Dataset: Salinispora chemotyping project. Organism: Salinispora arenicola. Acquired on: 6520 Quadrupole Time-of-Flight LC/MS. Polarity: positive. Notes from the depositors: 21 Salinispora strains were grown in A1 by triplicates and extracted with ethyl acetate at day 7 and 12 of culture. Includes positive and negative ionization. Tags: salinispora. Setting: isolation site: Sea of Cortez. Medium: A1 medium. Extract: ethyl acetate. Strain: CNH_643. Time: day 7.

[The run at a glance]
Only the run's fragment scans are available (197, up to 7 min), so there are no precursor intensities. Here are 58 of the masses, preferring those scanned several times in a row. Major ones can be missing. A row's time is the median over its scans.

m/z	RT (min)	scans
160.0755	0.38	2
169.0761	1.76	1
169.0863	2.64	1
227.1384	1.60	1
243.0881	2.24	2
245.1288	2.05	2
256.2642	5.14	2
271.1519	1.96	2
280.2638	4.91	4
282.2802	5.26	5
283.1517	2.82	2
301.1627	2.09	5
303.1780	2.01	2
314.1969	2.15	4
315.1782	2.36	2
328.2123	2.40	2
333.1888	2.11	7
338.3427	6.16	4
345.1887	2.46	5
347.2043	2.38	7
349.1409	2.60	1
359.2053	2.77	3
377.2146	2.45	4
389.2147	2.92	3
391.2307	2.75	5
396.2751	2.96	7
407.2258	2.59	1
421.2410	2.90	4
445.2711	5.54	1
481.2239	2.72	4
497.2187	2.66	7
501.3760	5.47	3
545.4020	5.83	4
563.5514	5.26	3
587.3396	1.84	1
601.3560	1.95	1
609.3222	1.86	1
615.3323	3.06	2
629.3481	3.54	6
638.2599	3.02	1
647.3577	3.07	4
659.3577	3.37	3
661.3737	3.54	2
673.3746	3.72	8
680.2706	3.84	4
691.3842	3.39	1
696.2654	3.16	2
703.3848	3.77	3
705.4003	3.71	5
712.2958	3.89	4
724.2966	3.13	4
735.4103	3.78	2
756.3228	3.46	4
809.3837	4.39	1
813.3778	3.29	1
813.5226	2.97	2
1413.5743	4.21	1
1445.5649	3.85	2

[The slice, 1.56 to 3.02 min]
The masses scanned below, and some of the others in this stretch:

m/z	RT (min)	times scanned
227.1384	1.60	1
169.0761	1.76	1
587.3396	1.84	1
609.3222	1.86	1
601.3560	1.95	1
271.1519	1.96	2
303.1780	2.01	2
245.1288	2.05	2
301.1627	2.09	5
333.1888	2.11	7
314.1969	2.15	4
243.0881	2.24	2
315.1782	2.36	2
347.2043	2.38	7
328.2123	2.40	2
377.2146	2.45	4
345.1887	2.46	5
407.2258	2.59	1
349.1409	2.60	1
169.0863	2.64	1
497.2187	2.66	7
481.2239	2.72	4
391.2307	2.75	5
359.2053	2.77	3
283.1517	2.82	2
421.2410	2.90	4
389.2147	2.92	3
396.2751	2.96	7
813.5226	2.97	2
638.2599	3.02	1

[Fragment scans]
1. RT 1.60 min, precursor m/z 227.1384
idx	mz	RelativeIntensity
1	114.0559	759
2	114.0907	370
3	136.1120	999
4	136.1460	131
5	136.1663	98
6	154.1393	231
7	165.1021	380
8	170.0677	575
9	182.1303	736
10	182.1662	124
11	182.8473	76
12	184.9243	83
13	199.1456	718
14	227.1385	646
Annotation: Ion C11H19N2O3+, likely [M+H]+ of C11H18N2O3; structure open. Likely class: Carboxylic acids and derivatives. This scan alone may not settle the call.
Peak assignments:
- 227.1385 = C11H19N2O3+ (precursor)
- 170.0677 = C7H10N2O3+•
- 165.1021 = C9H13N2O+
- 136.1120 = C9H14N+
- 114.0907 = C6H12NO+
- 114.0559 = C5H8NO2+
Ranked candidates for C11H18N2O3 [M+H]+:
- cyclo(L-Leu-L-4-Hyp), CC(C)CC1NC(=O)C2CC(O)CN2C1=O, p=0.11
- CCC(C)C1NC(=O)C2CC(O)CN2C1=O, p=0.05
- none of these, p=0.84

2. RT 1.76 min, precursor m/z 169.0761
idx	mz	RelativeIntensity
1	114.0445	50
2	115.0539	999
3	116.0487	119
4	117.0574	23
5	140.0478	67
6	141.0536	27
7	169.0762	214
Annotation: Tentatively Norharman, c1ccc2c(c1)[nH]c1cnccc12 (C11H8N2, [M+H]+). Likely class: Indoles and derivatives. This scan alone may not settle the call.
Peak assignments:
- 169.0762 = C11H9N2+ (precursor)
- 116.0487 = C8H6N+
- 115.0539 = C9H7+
Ranked candidates for C11H8N2 [M+H]+:
- Norharman, c1ccc2c(c1)[nH]c1cnccc12, p=0.54
- 5-Carboline, c1ccc2c(c1)[nH]c1ccncc12, p=0.04
- none of these, p=0.42

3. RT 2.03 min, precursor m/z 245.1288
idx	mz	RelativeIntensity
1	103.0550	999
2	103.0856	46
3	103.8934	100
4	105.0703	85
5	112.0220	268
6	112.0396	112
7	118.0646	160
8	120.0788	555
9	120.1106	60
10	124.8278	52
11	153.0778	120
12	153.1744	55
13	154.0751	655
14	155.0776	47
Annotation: Ion formula C14H17N2O2+; adduct and structure open. This scan alone may not settle the call.

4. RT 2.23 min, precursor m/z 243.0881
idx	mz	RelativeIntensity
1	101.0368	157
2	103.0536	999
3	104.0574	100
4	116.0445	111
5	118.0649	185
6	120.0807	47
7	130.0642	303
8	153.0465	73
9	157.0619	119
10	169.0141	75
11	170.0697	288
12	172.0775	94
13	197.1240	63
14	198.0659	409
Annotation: Tentatively lumichrome, Cc1cc2nc3[nH]c(=O)[nH]c(=O)c3nc2cc1C (C12H10N4O2, [M+H]+). Likely class: Pteridines and derivatives.
Peak assignments:
- 198.0659 = C11H8N3O+
- 170.0697 = C10H8N3+
- 157.0619 = C9H7N3+•
- 130.0642 = C9H8N+
- 118.0649 = C8H8N+
- 116.0445 = C3H6N3O2+
- 103.0536 = C8H7+
Ranked candidates for C12H10N4O2 [M+H]+:
- lumichrome, Cc1cc2nc3[nH]c(=O)[nH]c(=O)c3nc2cc1C, p=0.59
- 8,9-dimethyl-1H-pyrimido[5,4-c]cinnoline-2,4-dione, Cc1cc2nnc3c(=O)[nH]c(=O)[nH]c3c2cc1C, p=0.08
- Cc1cc2nc3[nH]c(=O)c(=O)[nH]c3nc2cc1C, p=0.05
- 6,9-dimethyl-1H-benzo[g]pteridine-2,4-dione, Cc1ccc(C)c2nc3c(=O)[nH]c(=O)[nH]c3nc12, p=0.05
- none of these, p=0.23

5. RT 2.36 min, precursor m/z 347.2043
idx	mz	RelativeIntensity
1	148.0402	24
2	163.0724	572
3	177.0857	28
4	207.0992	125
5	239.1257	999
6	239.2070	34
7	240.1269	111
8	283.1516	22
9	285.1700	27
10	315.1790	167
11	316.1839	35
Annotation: Tentatively COCNc1nc(N(COC)COC)nc(N(COC)COC)n1 (C13H26N6O5, [M+H]+). Likely class: Triazines.
Peak assignments:
- 315.1790 = C12H23N6O4+
- 239.1257 = C11H17N3O3+•
- 207.0992 = C10H13N3O2+•
- 163.0724 = C6H7N6+
Ranked candidates for C13H26N6O5 [M+H]+:
- COCNc1nc(N(COC)COC)nc(N(COC)COC)n1, p=0.67
- none of these, p=0.33

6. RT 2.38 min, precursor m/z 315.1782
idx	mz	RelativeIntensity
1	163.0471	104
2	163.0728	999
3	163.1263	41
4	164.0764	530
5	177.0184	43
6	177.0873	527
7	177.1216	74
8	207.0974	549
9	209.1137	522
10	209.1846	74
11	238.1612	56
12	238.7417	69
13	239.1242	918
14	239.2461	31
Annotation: No confident formula. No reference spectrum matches.

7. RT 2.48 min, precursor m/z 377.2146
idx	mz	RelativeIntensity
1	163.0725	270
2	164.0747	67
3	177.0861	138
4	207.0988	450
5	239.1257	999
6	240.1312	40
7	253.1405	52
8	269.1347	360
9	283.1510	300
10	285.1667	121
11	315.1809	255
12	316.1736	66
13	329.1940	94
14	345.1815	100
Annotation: Tentatively COCN(CO)c1nc(N(COC)COC)nc(N(COC)COC)n1 (C14H28N6O6, [M+H]+).
Peak assignments:
- 329.1940 = C13H25N6O4+
- 285.1667 = C11H21N6O3+
- 283.1510 = C11H19N6O3+
- 269.1347 = C12H19N3O4+•
- 253.1405 = C9H21N2O6+
- 207.0988 = C8H11N6O+
- 177.0861 = C6H13N2O4+
- 163.0725 = C6H7N6+
Ranked candidates for C14H28N6O6 [M+H]+:
- COCN(CO)c1nc(N(COC)COC)nc(N(COC)COC)n1, p=0.53
- COCN(COC)c1nc(N(COC)COC)nc(N(COC)OC)n1, p=0.04
- none of these, p=0.43

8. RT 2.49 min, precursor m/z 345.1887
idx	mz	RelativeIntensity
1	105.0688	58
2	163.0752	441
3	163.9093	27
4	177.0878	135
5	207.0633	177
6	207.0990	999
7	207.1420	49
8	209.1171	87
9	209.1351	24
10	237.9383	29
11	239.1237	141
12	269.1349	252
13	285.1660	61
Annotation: No confident formula. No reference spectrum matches.

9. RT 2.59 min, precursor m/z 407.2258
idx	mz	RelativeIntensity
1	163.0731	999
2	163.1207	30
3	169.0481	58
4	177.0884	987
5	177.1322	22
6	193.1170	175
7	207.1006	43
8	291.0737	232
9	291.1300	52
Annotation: Ion C15H31N6O7+, likely [M+H]+ of C15H30N6O7; structure open. This scan alone may not settle the call.
Peak assignments:
- 291.1300 = C10H19N4O6+
- 193.1170 = C7H17N2O4+
- 177.0884 = C7H9N6+
- 163.0731 = C6H7N6+
Ranked candidates for C15H30N6O7 [M+H]+:
- COCOCN(COC)c1nc(N(CO)COC)nc(N(COC)COC)n1, p=0.31
- none of these, p=0.69

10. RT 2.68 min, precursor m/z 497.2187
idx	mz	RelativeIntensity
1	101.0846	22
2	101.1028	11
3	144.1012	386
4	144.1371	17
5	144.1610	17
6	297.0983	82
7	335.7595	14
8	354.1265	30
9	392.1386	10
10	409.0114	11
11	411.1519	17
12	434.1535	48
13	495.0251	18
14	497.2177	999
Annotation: Ion C29H29N4O4+, likely [M+H]+ of C29H28N4O4; structure open. This scan alone may not settle the call.
Peak assignments:
- 497.2177 = C29H29N4O4+ (precursor)
- 354.1265 = C27H16N+
- 297.0983 = C15H13N4O3+
- 144.1371 = C8H18NO+
- 144.1012 = C7H14NO2+
Ranked candidates for C29H28N4O4 [M+H]+:
- 4'-N-methyl-5'-hydroxystaurosporine, COC1C(N(C)C)C(O)C2OC1(C)n1c3ccccc3c3c4c(c5c6ccccc6n2c5c31)C(=O)NC4, p=0.14
- COC1C(N(C)C)CC2OC1(C)n1c3ccccc3c3c4c(c5c6ccccc6n2c5c31)C(=O)NC4O (in silico), p=0.08
- COC1C(N(C)C)CC2OC1(C)n1c3ccccc3c3c4c(c5c6cc(O)ccc6n2c5c31)C(=O)NC4, p=0.04
- none of these, p=0.74

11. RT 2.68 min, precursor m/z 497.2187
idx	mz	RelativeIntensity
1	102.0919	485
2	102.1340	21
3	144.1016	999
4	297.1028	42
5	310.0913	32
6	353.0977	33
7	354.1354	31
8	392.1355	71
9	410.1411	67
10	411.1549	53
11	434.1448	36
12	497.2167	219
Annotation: Ion C29H29N4O4+, likely [M+H]+ of C29H28N4O4; structure open. Likely class: Indoles and derivatives.
Peak assignments:
- 497.2167 = C29H29N4O4+ (precursor)
- 297.1028 = C20H13N2O+
- 144.1016 = C7H14NO2+
- 102.0919 = C5H12NO+
Ranked candidates for C29H28N4O4 [M+H]+:
- 4'-N-methyl-5'-hydroxystaurosporine, COC1C(N(C)C)C(O)C2OC1(C)n1c3ccccc3c3c4c(c5c6ccccc6n2c5c31)C(=O)NC4, p=0.13
- COC1C(N(C)C)CC2OC1(C)n1c3ccccc3c3c4c(c5c6ccccc6n2c5c31)C(=O)NC4O (in silico), p=0.03
- none of these, p=0.84

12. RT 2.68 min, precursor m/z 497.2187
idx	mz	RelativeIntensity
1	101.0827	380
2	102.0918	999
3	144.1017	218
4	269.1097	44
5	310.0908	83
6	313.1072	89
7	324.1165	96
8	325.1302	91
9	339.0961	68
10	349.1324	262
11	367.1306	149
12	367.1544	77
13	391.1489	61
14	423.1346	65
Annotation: Ion C29H29N4O4+, likely [M+H]+ of C29H28N4O4; structure open. Likely class: Indoles and derivatives. This scan alone may not settle the call.
Peak assignments:
- 423.1346 = C26H19N2O4+
- 367.1544 = C23H19N4O+
- 367.1306 = C25H19O3+
- 349.1324 = C24H17N2O+
- 325.1302 = C17H17N4O3+
- 313.1072 = C19H13N4O+
- 144.1017 = C7H14NO2+
- 102.0918 = C5H12NO+
Ranked candidates for C29H28N4O4 [M+H]+:
- 4'-N-methyl-5'-hydroxystaurosporine, COC1C(N(C)C)C(O)C2OC1(C)n1c3ccccc3c3c4c(c5c6ccccc6n2c5c31)C(=O)NC4, p=0.12
- COC1C(N(C)C)CC2OC1(C)n1c3ccccc3c3c4c(c5c6ccccc6n2c5c31)C(=O)NC4O (in silico), p=0.03
- none of these, p=0.85

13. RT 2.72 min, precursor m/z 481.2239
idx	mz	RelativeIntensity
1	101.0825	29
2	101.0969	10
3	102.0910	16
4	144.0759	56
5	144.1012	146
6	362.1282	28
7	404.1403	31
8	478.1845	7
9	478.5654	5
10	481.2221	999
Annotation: Ion C29H29N4O3+, likely [M+H]+ of C29H28N4O3; structure open. Likely class: Indoles and derivatives.
Peak assignments:
- 481.2221 = C29H29N4O3+ (precursor)
- 404.1403 = C26H18N3O2+
- 362.1282 = C24H16N3O+
- 144.1012 = C7H14NO2+
- 144.0759 = C5H10N3O2+
- 102.0910 = C5H12NO+
- 101.0969 = C6H13O+
Ranked candidates for C29H28N4O3 [M+H]+:
- N,N-Dimethylstaurosporine, COC1C(N(C)C)CC2OC1(C)n1c3ccccc3c3c4c(c5c6ccccc6n2c5c31)C(=O)NC4, p=0.52
- none of these, p=0.48

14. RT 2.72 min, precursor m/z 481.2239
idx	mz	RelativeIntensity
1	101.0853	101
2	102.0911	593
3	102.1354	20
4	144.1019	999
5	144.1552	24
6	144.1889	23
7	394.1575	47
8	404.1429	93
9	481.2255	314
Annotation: Ion C29H29N4O3+, likely [M+H]+ of C29H28N4O3; structure open.
Peak assignments:
- 481.2255 = C29H29N4O3+ (precursor)
- 144.1019 = C7H14NO2+
- 102.0911 = C5H12NO+
Ranked candidates for C29H28N4O3 [M+H]+:
- N,N-Dimethylstaurosporine, COC1C(N(C)C)CC2OC1(C)n1c3ccccc3c3c4c(c5c6ccccc6n2c5c31)C(=O)NC4, p=0.47
- CCNC1CC2OC(C)(C1OC)n1c3ccccc3c3c4c(c5c6ccccc6n2c5c31)C(=O)NC4, p=0.08
- none of these, p=0.45

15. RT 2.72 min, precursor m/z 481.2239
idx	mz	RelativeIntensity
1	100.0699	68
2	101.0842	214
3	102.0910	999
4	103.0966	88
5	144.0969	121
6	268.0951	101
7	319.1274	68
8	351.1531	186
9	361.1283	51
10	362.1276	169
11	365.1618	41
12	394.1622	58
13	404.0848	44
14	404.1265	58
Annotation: Best ion formula, uncertain: C29H29N4O3+. Likely class: Indoles and derivatives.
Peak assignments:
- 362.1276 = C24H16N3O+
- 361.1283 = C20H17N4O3+
- 102.0910 = C5H12NO+
Ranked candidates for C29H28N4O3 [M+H]+:
- N,N-Dimethylstaurosporine, COC1C(N(C)C)CC2OC1(C)n1c3ccccc3c3c4c(c5c6ccccc6n2c5c31)C(=O)NC4, p=0.43
- none of these, p=0.57

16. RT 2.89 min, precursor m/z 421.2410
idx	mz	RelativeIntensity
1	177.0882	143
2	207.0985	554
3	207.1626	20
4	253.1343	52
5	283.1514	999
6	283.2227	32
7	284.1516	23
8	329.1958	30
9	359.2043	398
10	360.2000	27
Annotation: Likely COCOCN(COC)c1nc(N(COC)COC)nc(N(COC)COC)n1 (C16H32N6O7, [M+H]+). Likely class: Organonitrogen compounds.
Peak assignments:
- 359.2043 = C14H27N6O5+ (*CN(COC)c1nc(N(COC)COC)nc(N(COC)COC)n1)
- 177.0882 = C7H9N6+
Ranked candidates for C16H32N6O7 [M+H]+:
- COCOCN(COC)c1nc(N(COC)COC)nc(N(COC)COC)n1, p=0.74
- none of these, p=0.26

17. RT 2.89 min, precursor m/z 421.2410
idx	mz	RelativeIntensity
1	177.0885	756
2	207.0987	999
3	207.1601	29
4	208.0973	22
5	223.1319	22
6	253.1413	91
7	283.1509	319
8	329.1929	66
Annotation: Likely COCOCN(COC)c1nc(N(COC)COC)nc(N(COC)COC)n1 (C16H32N6O7, [M+H]+). Likely class: Organonitrogen compounds.
Peak assignments:
- 329.1929 = C13H25N6O4+
- 283.1509 = C10H23N2O7+
- 177.0885 = C7H9N6+
Ranked candidates for C16H32N6O7 [M+H]+:
- COCOCN(COC)c1nc(N(COC)COC)nc(N(COC)COC)n1, p=0.76
- none of these, p=0.24

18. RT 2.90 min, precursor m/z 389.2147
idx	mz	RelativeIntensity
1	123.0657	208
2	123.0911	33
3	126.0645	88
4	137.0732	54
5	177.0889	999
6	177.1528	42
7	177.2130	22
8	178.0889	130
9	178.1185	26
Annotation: Ion C15H29N6O6+, likely [M+H]+ of C15H28N6O6; structure open. This scan alone may not settle the call.
Peak assignments:
- 177.0889 = C7H9N6+
Ranked candidates for C15H28N6O6 [M+H]+:
- COCN(COC)c1nc(N(COC)COC)nc(N2COC(C)OC2)n1, p=0.07
- COCN(CC=O)c1nc(N(COC)COC)nc(N(COC)COC)n1, p=0.05
- none of these, p=0.88

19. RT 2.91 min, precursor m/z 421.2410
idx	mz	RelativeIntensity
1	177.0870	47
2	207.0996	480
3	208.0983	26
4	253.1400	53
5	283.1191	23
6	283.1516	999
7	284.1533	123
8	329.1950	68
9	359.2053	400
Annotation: Likely COCOCN(COC)c1nc(N(COC)COC)nc(N(COC)COC)n1 (C16H32N6O7, [M+H]+). Likely class: Organonitrogen compounds.
Peak assignments:
- 359.2053 = C14H27N6O5+ (*CN(COC)c1nc(N(COC)COC)nc(N(COC)COC)n1)
- 253.1400 = C9H21N2O6+
Ranked candidates for C16H32N6O7 [M+H]+:
- COCOCN(COC)c1nc(N(COC)COC)nc(N(COC)COC)n1, p=0.74
- none of these, p=0.26

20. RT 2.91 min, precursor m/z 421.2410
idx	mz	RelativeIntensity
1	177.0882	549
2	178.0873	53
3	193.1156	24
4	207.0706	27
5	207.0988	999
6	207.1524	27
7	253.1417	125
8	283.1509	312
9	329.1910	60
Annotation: Likely COCOCN(COC)c1nc(N(COC)COC)nc(N(COC)COC)n1 (C16H32N6O7, [M+H]+). Likely class: Organonitrogen compounds.
Peak assignments:
- 329.1910 = C13H25N6O4+
- 283.1509 = C10H23N2O7+
- 207.0988 = C8H11N6O+
- 177.0882 = C7H9N6+
Ranked candidates for C16H32N6O7 [M+H]+:
- COCOCN(COC)c1nc(N(COC)COC)nc(N(COC)COC)n1, p=0.75
- none of these, p=0.25

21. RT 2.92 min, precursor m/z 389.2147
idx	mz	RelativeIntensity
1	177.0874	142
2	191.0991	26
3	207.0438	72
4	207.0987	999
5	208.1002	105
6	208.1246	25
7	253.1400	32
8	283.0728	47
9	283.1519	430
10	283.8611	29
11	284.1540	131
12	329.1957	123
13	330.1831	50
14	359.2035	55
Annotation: Ion C15H29N6O6+, likely [M+H]+ of C15H28N6O6; structure open.
Peak assignments:
- 359.2035 = C14H27N6O5+
- 283.1519 = C11H19N6O3+
Ranked candidates for C15H28N6O6 [M+H]+:
- COCN(COC)c1nc(N(COC)COC)nc(N2COC(C)OC2)n1, p=0.09
- COCN(CC=O)c1nc(N(COC)COC)nc(N(COC)COC)n1, p=0.06
- none of these, p=0.85

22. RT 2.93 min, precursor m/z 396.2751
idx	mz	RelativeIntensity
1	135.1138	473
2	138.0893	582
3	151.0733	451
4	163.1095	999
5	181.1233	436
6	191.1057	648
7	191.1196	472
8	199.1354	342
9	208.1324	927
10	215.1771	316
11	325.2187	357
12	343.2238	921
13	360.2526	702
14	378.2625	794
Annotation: Ion formula C22H38NO5+; adduct and structure open. This scan alone may not settle the call.
Peak assignments:
- 378.2625 = C22H36NO4+
- 360.2526 = C22H34NO3+
- 343.2238 = C22H31O3+
- 208.1324 = C12H18NO2+
- 199.1354 = C14H17N+•
- 191.1057 = C12H15O2+
- 181.1233 = C11H17O2+

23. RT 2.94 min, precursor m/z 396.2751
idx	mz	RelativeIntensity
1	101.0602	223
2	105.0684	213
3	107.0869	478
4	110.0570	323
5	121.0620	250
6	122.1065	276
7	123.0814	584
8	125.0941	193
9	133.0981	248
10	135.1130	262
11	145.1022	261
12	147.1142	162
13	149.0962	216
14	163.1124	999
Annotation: Ion formula C22H38NO5+; adduct and structure open.

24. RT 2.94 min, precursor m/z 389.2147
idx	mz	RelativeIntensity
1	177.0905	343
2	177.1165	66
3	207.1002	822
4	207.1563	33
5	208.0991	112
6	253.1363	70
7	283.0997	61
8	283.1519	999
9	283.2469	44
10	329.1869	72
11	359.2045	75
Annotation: Ion C15H29N6O6+, likely [M+H]+ of C15H28N6O6; structure open.
Peak assignments:
- 359.2045 = C14H27N6O5+
- 283.1519 = C11H19N6O3+
- 177.0905 = C11H13O2+
Ranked candidates for C15H28N6O6 [M+H]+:
- COCN(COC)c1nc(N(COC)COC)nc(N2COC(C)OC2)n1, p=0.09
- COCN(CC=O)c1nc(N(COC)COC)nc(N(COC)COC)n1, p=0.06
- none of these, p=0.85

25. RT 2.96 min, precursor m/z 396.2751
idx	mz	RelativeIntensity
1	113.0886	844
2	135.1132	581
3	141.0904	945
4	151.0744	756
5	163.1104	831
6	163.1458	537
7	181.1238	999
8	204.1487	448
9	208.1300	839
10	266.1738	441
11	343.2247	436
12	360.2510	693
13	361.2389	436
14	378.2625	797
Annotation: Ion formula C22H38NO5+; adduct and structure open.
Peak assignments:
- 378.2625 = C22H36NO4+
- 361.2389 = C22H33O4+
- 360.2510 = C22H34NO3+
- 343.2247 = C22H31O3+
- 266.1738 = C15H24NO3+
- 163.1104 = C11H15O+
- 151.0744 = C9H11O2+
- 141.0904 = C8H13O2+
Ranked candidates for C22H37NO5 [M+H]+:
- Saliniketal A, CC(=CC=CC(C)C(O)C(C)C(O)C(C)C1OC2(C)CCC(O2)C1C)C(N)=O, p=0.20
- none of these, p=0.80

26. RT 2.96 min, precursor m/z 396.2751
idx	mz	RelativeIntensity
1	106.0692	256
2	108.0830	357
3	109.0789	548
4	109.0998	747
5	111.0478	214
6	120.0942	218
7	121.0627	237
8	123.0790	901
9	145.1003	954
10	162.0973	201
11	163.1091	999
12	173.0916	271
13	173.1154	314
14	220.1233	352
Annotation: Best ion formula, uncertain: C22H38NO5+. Much of the strong signal is not assigned to this ion.

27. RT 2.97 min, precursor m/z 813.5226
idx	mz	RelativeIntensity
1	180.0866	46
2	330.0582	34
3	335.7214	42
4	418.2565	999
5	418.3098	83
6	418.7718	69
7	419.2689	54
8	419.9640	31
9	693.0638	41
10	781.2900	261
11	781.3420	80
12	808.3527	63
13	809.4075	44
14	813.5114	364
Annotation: Tentatively Saliniketal A, CC(=CC=CC(C)C(O)C(C)C(O)C(C)C1OC2(C)CCC(O2)C1C)C(N)=O or a related isomer (C22H37NO5, [2M+Na]+). This ion alone may not settle the call.
Peak assignments:
- 180.0866 = C6H14NO5+

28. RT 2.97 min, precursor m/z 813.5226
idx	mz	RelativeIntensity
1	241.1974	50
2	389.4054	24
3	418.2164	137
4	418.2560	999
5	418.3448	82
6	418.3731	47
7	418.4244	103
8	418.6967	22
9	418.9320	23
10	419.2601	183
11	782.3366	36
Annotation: Best ion formula, uncertain: C44H74N2NaO10+. This ion alone may not settle the call.

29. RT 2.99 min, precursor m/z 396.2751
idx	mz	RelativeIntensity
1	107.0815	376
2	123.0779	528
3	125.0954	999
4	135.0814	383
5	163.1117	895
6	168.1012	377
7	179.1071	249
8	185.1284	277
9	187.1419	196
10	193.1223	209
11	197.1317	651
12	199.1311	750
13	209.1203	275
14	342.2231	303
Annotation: Elutes with scan 27, and the two masses fit one molecule, C22H37NO5, as [2M+Na]+ there and [M+H]+ here. So this ion is probably C22H38NO5+.
Peak assignments:
- 209.1203 = C15H15N+•
- 199.1311 = C11H19O3+
- 197.1317 = C15H17+
- 193.1223 = C12H17O2+
- 179.1071 = C11H15O2+
- 168.1012 = C9H14NO2+
- 163.1117 = C11H15O+
- 135.0814 = C9H11O+
- 125.0954 = C8H13O+
Ranked candidates for C22H37NO5 [M+H]+:
- Saliniketal A, CC(=CC=CC(C)C(O)C(C)C(O)C(C)C1OC2(C)CCC(O2)C1C)C(N)=O, p=0.14
- none of these, p=0.86

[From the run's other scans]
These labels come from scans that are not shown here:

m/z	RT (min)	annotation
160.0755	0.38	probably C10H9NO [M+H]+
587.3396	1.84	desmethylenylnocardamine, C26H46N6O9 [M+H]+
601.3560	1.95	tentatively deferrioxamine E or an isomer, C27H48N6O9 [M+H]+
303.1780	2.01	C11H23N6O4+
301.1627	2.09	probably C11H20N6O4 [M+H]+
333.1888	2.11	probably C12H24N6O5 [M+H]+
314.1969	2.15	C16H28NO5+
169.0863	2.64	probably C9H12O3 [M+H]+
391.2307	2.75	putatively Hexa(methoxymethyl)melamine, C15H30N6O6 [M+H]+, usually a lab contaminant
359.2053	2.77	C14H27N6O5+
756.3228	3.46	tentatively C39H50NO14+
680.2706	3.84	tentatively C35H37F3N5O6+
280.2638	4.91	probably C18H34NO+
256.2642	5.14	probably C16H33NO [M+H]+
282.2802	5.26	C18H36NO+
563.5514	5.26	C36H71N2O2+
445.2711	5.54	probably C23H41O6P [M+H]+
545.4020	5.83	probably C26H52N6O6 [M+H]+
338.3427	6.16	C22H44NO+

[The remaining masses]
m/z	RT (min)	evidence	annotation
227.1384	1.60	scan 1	probably C11H18N2O3 [M+H]+
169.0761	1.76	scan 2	tentatively Norharman, C11H8N2 [M+H]+
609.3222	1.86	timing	probably [M+Na]+ of the molecule that gives 587.3396 (desmethylenylnocardamine)
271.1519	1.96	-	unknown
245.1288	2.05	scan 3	probably C14H17N2O2+
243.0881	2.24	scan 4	tentatively lumichrome, C12H10N4O2 [M+H]+
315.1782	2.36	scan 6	unknown
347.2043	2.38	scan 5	tentatively COCNc1nc(N(COC)COC)nc(N(COC)COC)n1, C13H26N6O5 [M+H]+, usually a lab contaminant
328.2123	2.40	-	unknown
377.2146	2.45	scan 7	tentatively COCN(CO)c1nc(N(COC)COC)nc(N(COC)COC)n1, C14H28N6O6 [M+H]+, usually a lab contaminant
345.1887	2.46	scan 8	unknown
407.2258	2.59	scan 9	probably C15H30N6O7 [M+H]+
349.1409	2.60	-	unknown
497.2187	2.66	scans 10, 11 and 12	probably C29H28N4O4 [M+H]+
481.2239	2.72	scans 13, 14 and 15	probably C29H28N4O3 [M+H]+
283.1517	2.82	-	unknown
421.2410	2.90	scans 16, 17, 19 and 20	likely COCOCN(COC)c1nc(N(COC)COC)nc(N(COC)COC)n1, C16H32N6O7 [M+H]+, usually a lab contaminant
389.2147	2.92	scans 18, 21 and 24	probably C15H28N6O6 [M+H]+
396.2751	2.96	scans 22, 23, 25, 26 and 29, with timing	probably [M+H]+ of the molecule that gives 813.5226 (tentatively Saliniketal A or an isomer)
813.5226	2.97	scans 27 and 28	tentatively Saliniketal A or an isomer, C22H37NO5 [2M+Na]+
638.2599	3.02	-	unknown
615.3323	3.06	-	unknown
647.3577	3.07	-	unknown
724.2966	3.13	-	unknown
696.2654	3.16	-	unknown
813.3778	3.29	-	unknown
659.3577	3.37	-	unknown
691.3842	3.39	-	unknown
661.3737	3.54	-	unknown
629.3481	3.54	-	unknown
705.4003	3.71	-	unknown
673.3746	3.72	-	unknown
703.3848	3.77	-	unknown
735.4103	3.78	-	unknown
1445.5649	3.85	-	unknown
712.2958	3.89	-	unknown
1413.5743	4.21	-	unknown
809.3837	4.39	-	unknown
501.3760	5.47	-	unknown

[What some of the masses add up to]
- At 1.84 min, 2 masses probably come from one molecule, desmethylenylnocardamine (C26H46N6O9): 587.3396 [M+H]+ and 609.3222 [M+Na]+.
- At 2.97 min, 2 masses probably come from one molecule, tentatively Saliniketal A or an isomer (C22H37NO5): 813.5226 [2M+Na]+ and 396.2751 [M+H]+.